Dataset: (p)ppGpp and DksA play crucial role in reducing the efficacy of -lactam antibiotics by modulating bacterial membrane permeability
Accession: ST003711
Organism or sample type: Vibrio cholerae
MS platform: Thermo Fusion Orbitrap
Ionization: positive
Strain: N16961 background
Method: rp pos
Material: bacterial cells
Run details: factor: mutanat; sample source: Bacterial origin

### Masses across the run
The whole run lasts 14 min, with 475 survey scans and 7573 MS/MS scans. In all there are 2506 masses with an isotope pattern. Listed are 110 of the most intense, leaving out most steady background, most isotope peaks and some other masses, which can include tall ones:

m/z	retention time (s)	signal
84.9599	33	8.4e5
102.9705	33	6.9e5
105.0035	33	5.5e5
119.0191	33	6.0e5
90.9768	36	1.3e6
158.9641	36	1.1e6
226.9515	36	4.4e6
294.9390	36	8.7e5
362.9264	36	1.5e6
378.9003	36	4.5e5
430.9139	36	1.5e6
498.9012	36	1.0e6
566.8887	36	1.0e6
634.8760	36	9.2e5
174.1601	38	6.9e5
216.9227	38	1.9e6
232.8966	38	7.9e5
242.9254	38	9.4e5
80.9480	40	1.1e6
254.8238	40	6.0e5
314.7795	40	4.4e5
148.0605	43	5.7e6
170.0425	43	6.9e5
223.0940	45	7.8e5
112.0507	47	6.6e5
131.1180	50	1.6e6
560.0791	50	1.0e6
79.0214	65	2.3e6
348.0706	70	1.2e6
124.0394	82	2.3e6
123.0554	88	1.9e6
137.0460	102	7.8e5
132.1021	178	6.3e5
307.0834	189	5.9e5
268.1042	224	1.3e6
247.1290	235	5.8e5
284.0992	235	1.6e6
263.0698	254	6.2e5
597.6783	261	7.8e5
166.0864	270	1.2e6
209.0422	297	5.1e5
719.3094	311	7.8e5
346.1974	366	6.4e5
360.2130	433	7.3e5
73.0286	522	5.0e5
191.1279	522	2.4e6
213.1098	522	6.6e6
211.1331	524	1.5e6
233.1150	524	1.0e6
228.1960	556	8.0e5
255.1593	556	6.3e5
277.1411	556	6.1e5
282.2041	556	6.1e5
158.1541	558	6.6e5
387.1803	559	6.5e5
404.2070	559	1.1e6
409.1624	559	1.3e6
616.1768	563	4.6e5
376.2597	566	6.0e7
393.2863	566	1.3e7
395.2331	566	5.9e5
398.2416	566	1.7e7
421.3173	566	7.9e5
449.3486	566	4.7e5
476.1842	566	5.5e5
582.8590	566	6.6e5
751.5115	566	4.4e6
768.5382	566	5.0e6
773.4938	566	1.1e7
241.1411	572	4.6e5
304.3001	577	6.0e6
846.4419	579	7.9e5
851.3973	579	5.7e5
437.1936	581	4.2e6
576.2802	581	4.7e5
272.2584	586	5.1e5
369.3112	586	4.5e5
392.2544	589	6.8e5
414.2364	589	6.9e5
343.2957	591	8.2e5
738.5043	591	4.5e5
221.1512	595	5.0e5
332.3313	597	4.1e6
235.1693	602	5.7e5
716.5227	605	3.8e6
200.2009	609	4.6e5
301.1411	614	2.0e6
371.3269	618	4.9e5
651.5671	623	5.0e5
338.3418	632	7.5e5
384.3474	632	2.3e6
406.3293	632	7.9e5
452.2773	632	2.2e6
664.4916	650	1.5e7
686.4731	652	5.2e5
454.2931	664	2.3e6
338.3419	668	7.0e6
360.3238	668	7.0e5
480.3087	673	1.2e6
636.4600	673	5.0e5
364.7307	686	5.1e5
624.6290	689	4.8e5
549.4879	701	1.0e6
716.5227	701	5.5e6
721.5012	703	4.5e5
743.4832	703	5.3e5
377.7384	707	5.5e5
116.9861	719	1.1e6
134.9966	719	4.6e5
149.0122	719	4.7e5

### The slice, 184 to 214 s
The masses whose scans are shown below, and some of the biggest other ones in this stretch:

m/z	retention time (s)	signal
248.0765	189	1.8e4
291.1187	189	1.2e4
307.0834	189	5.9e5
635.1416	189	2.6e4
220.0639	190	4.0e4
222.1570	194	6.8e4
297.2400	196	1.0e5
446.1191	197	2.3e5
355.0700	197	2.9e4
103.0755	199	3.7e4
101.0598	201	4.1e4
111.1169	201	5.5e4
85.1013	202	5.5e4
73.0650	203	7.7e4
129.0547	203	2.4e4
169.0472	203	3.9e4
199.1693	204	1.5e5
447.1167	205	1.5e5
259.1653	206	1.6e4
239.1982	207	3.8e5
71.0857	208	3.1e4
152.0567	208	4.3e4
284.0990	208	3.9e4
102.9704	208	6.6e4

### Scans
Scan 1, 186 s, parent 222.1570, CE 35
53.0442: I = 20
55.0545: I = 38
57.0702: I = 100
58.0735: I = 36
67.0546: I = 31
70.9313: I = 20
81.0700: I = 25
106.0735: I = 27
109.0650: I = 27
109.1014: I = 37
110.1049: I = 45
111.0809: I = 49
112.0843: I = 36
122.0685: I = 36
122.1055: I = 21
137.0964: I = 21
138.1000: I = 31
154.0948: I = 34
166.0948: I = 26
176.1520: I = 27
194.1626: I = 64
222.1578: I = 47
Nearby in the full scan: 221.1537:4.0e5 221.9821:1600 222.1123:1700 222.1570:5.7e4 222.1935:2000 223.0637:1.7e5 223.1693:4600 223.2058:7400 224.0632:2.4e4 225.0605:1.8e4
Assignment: Ion formula C14H21O2+; adduct and structure open. The selected precursor is its M+1 isotope peak.

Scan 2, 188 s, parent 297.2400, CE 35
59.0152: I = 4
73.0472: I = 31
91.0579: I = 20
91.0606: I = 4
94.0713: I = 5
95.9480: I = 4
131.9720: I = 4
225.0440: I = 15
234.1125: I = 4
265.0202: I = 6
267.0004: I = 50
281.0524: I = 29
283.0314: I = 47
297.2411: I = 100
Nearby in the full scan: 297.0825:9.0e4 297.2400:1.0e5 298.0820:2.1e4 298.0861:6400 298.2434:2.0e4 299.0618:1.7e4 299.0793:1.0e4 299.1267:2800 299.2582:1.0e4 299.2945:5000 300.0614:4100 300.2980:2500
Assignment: Ion formula C16H34NaO3+; adduct and structure open. This ion alone may not settle the call. Some main peaks are unassigned, so the spectrum may be mixed.

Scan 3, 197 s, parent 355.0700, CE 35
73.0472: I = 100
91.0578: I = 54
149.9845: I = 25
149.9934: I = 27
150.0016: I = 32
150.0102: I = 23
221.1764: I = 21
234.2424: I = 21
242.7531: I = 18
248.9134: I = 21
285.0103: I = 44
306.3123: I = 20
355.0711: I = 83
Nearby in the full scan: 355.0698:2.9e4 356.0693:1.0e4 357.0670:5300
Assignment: Reads as siloxane background ion. This scan alone may not settle the call. Confidence 0.93.

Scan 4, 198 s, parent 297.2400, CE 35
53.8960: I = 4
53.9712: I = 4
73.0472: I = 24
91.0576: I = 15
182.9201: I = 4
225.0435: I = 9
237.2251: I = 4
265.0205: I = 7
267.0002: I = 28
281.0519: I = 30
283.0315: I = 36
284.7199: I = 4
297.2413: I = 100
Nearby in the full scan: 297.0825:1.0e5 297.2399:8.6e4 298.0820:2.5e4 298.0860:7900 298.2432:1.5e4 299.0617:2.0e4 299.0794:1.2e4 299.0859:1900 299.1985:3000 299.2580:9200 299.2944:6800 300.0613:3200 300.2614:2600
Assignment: Ion formula C16H34NaO3+; adduct and structure open. This ion alone may not settle the call. Some main peaks are unassigned, so the spectrum may be mixed. The spectrum may be mixed.

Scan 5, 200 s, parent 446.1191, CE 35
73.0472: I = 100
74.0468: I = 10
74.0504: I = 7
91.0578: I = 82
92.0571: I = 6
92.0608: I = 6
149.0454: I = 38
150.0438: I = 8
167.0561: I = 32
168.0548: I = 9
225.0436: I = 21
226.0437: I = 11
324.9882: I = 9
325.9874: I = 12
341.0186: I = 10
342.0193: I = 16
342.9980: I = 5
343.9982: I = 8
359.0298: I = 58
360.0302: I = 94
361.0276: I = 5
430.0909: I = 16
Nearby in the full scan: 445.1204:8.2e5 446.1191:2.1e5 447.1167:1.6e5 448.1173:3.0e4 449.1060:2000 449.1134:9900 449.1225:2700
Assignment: Reads as siloxane background ion. Confidence 0.95.

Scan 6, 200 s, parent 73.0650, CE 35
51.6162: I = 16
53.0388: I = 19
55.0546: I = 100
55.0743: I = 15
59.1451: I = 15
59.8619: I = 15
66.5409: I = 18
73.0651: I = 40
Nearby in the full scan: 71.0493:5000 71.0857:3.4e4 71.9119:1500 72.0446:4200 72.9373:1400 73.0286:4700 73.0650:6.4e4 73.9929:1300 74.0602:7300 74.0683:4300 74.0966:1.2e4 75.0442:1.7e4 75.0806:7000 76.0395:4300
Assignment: Ion formula C4H9O+; adduct and structure open. This scan alone may not settle the call. Confidence 0.98.
Candidates for C4H8O [M+H]+, with the chance of each: 29% Butanone, CCC(C)=O; 19% 2-methylpropanal, CC(C)C=O; 8% Butanal, CCCC=O; 44% not listed
Peaks: 55.0546 C4H7+ (H2O lost); 73.0651 precursor

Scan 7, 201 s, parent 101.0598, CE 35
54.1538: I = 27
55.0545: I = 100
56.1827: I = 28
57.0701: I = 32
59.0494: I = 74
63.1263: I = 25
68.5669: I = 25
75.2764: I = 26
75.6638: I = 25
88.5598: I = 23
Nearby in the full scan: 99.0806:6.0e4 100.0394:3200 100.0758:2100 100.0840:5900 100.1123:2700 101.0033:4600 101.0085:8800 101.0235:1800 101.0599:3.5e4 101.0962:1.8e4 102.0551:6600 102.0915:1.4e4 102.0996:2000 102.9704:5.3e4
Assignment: Likely formula C5H8O2 ([M+H]+, ion C5H9O2+). Confidence 0.77.
Candidates for C5H8O2 [M+H]+, with the chance of each: 37% Acetylacetone, CC(=O)CC(C)=O; 23% CCC(=O)C(C)=O; 9% Allyl acetate, C=CCOC(C)=O; 31% not listed
Peaks: 55.0545 C4H7+ (CH2O2 lost); 57.0701 C4H9+ (CO2 lost); 59.0494 C3H7O+ (C2H2O lost)

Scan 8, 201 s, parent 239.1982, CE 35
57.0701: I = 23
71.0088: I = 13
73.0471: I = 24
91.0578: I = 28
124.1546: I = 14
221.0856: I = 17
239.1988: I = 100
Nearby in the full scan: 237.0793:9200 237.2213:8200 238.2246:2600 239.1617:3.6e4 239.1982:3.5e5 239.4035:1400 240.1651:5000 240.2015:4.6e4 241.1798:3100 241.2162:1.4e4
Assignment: Reads as siloxane background ion. Confidence 0.95.

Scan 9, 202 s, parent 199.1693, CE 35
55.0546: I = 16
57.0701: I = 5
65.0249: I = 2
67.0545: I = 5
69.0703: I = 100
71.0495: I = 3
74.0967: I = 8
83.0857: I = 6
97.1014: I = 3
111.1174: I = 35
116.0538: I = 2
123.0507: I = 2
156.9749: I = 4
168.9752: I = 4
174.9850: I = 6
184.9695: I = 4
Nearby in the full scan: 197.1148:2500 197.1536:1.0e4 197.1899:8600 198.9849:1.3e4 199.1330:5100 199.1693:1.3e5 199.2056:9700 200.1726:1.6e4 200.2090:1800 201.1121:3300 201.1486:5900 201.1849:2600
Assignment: Likely formula C12H22O2 ([M+H]+, ion C12H23O2+). Confidence 0.87.
Peaks: 55.0546 C4H7+ (C8H16O2 lost); 57.0701 C4H9+ (C8H14O2 lost); 67.0545 C5H7+ (C7H16O2 lost); 69.0703 C5H9+ (C7H14O2 lost); 83.0857 C6H11+ (C6H12O2 lost); 111.1174 C8H15+ (C4H8O2 lost)

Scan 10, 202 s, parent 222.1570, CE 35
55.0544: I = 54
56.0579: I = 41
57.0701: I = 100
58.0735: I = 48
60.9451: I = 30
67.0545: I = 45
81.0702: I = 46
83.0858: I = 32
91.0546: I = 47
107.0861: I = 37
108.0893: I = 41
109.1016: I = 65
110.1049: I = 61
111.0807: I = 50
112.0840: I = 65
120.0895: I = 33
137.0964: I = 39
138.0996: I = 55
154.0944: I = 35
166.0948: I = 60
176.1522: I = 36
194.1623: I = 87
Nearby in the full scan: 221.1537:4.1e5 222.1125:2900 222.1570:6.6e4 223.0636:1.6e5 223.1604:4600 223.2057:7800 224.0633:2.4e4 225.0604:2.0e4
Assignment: Ion formula C14H21O2+; adduct and structure open. The selected precursor is its M+1 isotope peak.

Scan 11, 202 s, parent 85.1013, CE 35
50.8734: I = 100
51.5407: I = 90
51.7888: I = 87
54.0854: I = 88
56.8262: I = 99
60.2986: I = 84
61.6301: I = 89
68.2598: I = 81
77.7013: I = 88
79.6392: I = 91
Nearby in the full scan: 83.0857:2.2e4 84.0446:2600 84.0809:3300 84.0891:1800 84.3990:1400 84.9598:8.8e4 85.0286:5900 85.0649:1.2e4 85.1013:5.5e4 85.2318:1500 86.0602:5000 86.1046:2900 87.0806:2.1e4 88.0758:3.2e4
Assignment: Tentative composition C6H13+. This scan alone may not settle the call. Some main peaks are unassigned, so the spectrum may be mixed. The spectrum may be mixed.

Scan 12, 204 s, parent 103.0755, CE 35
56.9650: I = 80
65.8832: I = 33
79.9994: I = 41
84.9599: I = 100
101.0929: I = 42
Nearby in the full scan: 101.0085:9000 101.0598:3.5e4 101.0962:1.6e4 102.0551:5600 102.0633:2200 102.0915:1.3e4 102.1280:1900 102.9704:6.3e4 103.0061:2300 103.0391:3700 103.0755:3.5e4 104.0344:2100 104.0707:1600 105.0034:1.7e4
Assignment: Likely formula C5H10O2 ([M+H]+, ion C5H11O2+). Some main peaks are unassigned, so the spectrum may be mixed. The spectrum may be mixed.

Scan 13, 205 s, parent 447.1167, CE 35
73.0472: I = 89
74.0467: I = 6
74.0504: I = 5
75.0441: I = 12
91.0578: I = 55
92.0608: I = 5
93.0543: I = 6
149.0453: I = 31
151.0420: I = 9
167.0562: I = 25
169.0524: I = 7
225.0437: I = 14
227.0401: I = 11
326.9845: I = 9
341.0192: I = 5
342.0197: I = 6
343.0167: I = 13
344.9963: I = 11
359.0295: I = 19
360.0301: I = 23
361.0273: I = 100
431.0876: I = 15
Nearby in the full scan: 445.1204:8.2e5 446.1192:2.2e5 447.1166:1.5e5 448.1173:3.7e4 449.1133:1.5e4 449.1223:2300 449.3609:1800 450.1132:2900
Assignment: Low-mass fragments fit 149.0453 C5H9O5+, 75.0441 C3H7O2+.

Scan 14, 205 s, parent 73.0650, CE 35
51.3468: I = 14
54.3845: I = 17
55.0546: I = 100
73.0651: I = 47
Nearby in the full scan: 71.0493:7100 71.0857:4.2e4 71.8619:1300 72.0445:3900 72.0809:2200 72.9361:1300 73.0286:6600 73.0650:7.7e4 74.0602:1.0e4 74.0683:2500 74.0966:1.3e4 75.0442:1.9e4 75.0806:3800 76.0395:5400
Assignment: Ion formula C4H9O+; adduct and structure open. This scan alone may not settle the call. Confidence 0.98.
Candidates for C4H8O [M+H]+, with the chance of each: 32% 2-methylpropanal, CC(C)C=O; 11% Butanone, CCC(C)=O; 6% Butanal, CCCC=O; 51% not listed
Peaks: 55.0546 C4H7+ (H2O lost); 73.0651 precursor

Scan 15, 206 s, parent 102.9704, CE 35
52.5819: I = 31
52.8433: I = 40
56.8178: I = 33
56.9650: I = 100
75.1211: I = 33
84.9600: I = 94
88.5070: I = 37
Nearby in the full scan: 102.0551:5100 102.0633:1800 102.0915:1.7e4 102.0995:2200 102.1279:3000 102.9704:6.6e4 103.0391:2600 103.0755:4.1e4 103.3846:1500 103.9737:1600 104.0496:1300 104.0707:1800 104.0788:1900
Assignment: Reads as inorganic or metal-containing ion. Confidence 0.80.

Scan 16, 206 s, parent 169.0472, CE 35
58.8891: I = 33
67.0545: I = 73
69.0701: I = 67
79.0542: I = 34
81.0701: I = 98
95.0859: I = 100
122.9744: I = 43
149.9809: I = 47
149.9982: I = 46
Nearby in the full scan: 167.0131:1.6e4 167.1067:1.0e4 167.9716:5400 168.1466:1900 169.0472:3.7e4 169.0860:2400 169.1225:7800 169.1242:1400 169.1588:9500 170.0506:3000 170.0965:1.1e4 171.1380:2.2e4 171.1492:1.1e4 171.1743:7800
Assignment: Likely formula C6H10O4 ([M+Na]+, ion C6H10NaO4+). This scan alone may not settle the call. Confidence 0.81.
Candidates for C6H10O4 [M+Na]+, with the chance of each: 34% adipic acid, O=C(O)CCCCC(=O)O; 4% 2-Methylglutaric acid, CC(CCC(=O)O)C(=O)O; 3% 3-Methylglutaric acid, CC(CC(=O)O)CC(=O)O; 3% 2-ethylsuccinic acid, CCC(CC(=O)O)C(=O)O; 56% not listed
Peaks: 67.0545 C5H7+ (CH3NaO4 lost)

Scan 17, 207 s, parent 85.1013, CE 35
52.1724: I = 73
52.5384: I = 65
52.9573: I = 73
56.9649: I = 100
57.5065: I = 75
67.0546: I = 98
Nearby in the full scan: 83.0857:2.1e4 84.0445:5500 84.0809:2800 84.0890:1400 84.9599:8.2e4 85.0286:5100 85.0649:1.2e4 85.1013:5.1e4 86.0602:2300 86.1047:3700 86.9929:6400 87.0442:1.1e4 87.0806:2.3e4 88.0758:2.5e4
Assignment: Tentative composition C6H13+. Some main peaks are unassigned, so the spectrum may be mixed. The spectrum may be mixed.

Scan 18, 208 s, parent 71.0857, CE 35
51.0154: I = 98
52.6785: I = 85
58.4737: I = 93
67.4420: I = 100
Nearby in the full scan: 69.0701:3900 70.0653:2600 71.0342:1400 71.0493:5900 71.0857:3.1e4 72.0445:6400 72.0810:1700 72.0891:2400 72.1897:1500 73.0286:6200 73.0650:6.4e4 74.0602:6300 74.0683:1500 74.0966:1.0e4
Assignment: Ion formula C5H11+; adduct and structure open. May be an in-source fragment. Some main peaks are unassigned, so the spectrum may be mixed.

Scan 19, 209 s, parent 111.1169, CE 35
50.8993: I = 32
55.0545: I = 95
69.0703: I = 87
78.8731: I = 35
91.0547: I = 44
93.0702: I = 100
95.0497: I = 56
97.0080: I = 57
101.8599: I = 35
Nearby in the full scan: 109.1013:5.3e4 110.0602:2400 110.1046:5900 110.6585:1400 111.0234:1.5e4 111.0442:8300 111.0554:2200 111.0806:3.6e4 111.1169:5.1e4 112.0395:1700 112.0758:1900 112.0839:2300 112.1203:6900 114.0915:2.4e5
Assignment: Ion formula C8H15+; adduct and structure open. Some main peaks are unassigned, so the spectrum may be mixed. The spectrum may be mixed.

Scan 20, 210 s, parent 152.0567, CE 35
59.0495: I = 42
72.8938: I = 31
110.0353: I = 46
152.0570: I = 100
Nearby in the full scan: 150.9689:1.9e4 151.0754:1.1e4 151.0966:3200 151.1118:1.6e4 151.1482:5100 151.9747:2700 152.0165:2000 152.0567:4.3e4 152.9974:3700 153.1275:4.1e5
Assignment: Ion formula C5H6N5O+; adduct and structure open.

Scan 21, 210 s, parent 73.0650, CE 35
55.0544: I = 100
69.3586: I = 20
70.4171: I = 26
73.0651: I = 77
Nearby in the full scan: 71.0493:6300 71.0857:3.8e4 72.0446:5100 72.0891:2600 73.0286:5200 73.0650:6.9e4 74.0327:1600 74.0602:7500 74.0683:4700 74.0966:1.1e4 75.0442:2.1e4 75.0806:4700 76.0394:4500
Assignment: Ion formula C4H9O+; adduct and structure open. This scan alone may not settle the call. Confidence 0.97.
Candidates for C4H8O [M+H]+, with the chance of each: 13% 2-methylpropanal, CC(C)C=O; 7% Butanone, CCC(C)=O; 3% Butanal, CCCC=O; 77% not listed
Peaks: 55.0544 C4H7+ (H2O lost); 73.0651 precursor

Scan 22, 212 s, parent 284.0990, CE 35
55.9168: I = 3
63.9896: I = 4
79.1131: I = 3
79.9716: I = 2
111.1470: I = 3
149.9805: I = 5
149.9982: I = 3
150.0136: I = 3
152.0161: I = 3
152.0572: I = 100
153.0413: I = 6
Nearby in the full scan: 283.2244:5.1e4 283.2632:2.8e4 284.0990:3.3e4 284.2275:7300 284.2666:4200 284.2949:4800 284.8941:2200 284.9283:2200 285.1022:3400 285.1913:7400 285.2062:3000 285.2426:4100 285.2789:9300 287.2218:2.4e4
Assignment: Likely formula C10H13N5O5 ([M+H]+, ion C10H14N5O5+). This scan alone may not settle the call. Confidence 0.91.
Candidates for C10H13N5O5 [M+H]+, with the chance of each: 9% Guanosine, Nc1nc2c(ncn2C2OC(CO)C(O)C2O)c(=O)[nH]1; 3% Nc1[nH]c(=O)nc2c1ncn2C1(O)C(O)COC1CO; 88% not listed
Peaks: 152.0572 C5H6N5O+ (C5H8O4 lost); 153.0413 C5H5N4O2+ (C5H9NO3 lost)

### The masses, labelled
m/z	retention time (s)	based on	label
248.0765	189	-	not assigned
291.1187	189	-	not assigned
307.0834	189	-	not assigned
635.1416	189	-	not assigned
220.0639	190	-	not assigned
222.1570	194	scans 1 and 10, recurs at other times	perhaps an isotope peak of C14H21O2+ (perhaps background, or a peak's tail)
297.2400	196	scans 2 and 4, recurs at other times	probably C16H34NaO3+ (the spectrum may be mixed) (perhaps background, or a peak's tail)
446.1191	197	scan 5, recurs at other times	probably a siloxane background ion (perhaps background, or a peak's tail)
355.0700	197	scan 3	probably a siloxane background ion
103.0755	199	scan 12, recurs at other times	probably C5H10O2 [M+H]+ (the spectrum may be mixed) (perhaps background, or a peak's tail)
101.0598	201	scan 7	probably C5H8O2 [M+H]+
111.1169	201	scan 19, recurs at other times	probably C8H15+ (the spectrum may be mixed) (perhaps background, or a peak's tail)
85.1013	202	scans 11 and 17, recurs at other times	tentatively C6H13+ (the spectrum may be mixed) (perhaps background, or a peak's tail)
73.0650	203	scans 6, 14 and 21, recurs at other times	probably C4H9O+ (perhaps background, or a peak's tail)
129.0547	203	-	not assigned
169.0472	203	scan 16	probably C6H10O4 [M+Na]+
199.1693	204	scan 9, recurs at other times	probably C12H22O2 [M+H]+ (perhaps background, or a peak's tail)
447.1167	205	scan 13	not assigned
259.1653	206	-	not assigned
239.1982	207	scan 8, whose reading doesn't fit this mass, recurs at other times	not assigned (perhaps background, or a peak's tail)
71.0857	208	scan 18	probably C5H11+ (the spectrum may be mixed)
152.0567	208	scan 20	probably C5H6N5O+
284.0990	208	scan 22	probably C10H13N5O5 [M+H]+
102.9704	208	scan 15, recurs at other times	probably an inorganic or metal-containing ion (perhaps background, or a peak's tail)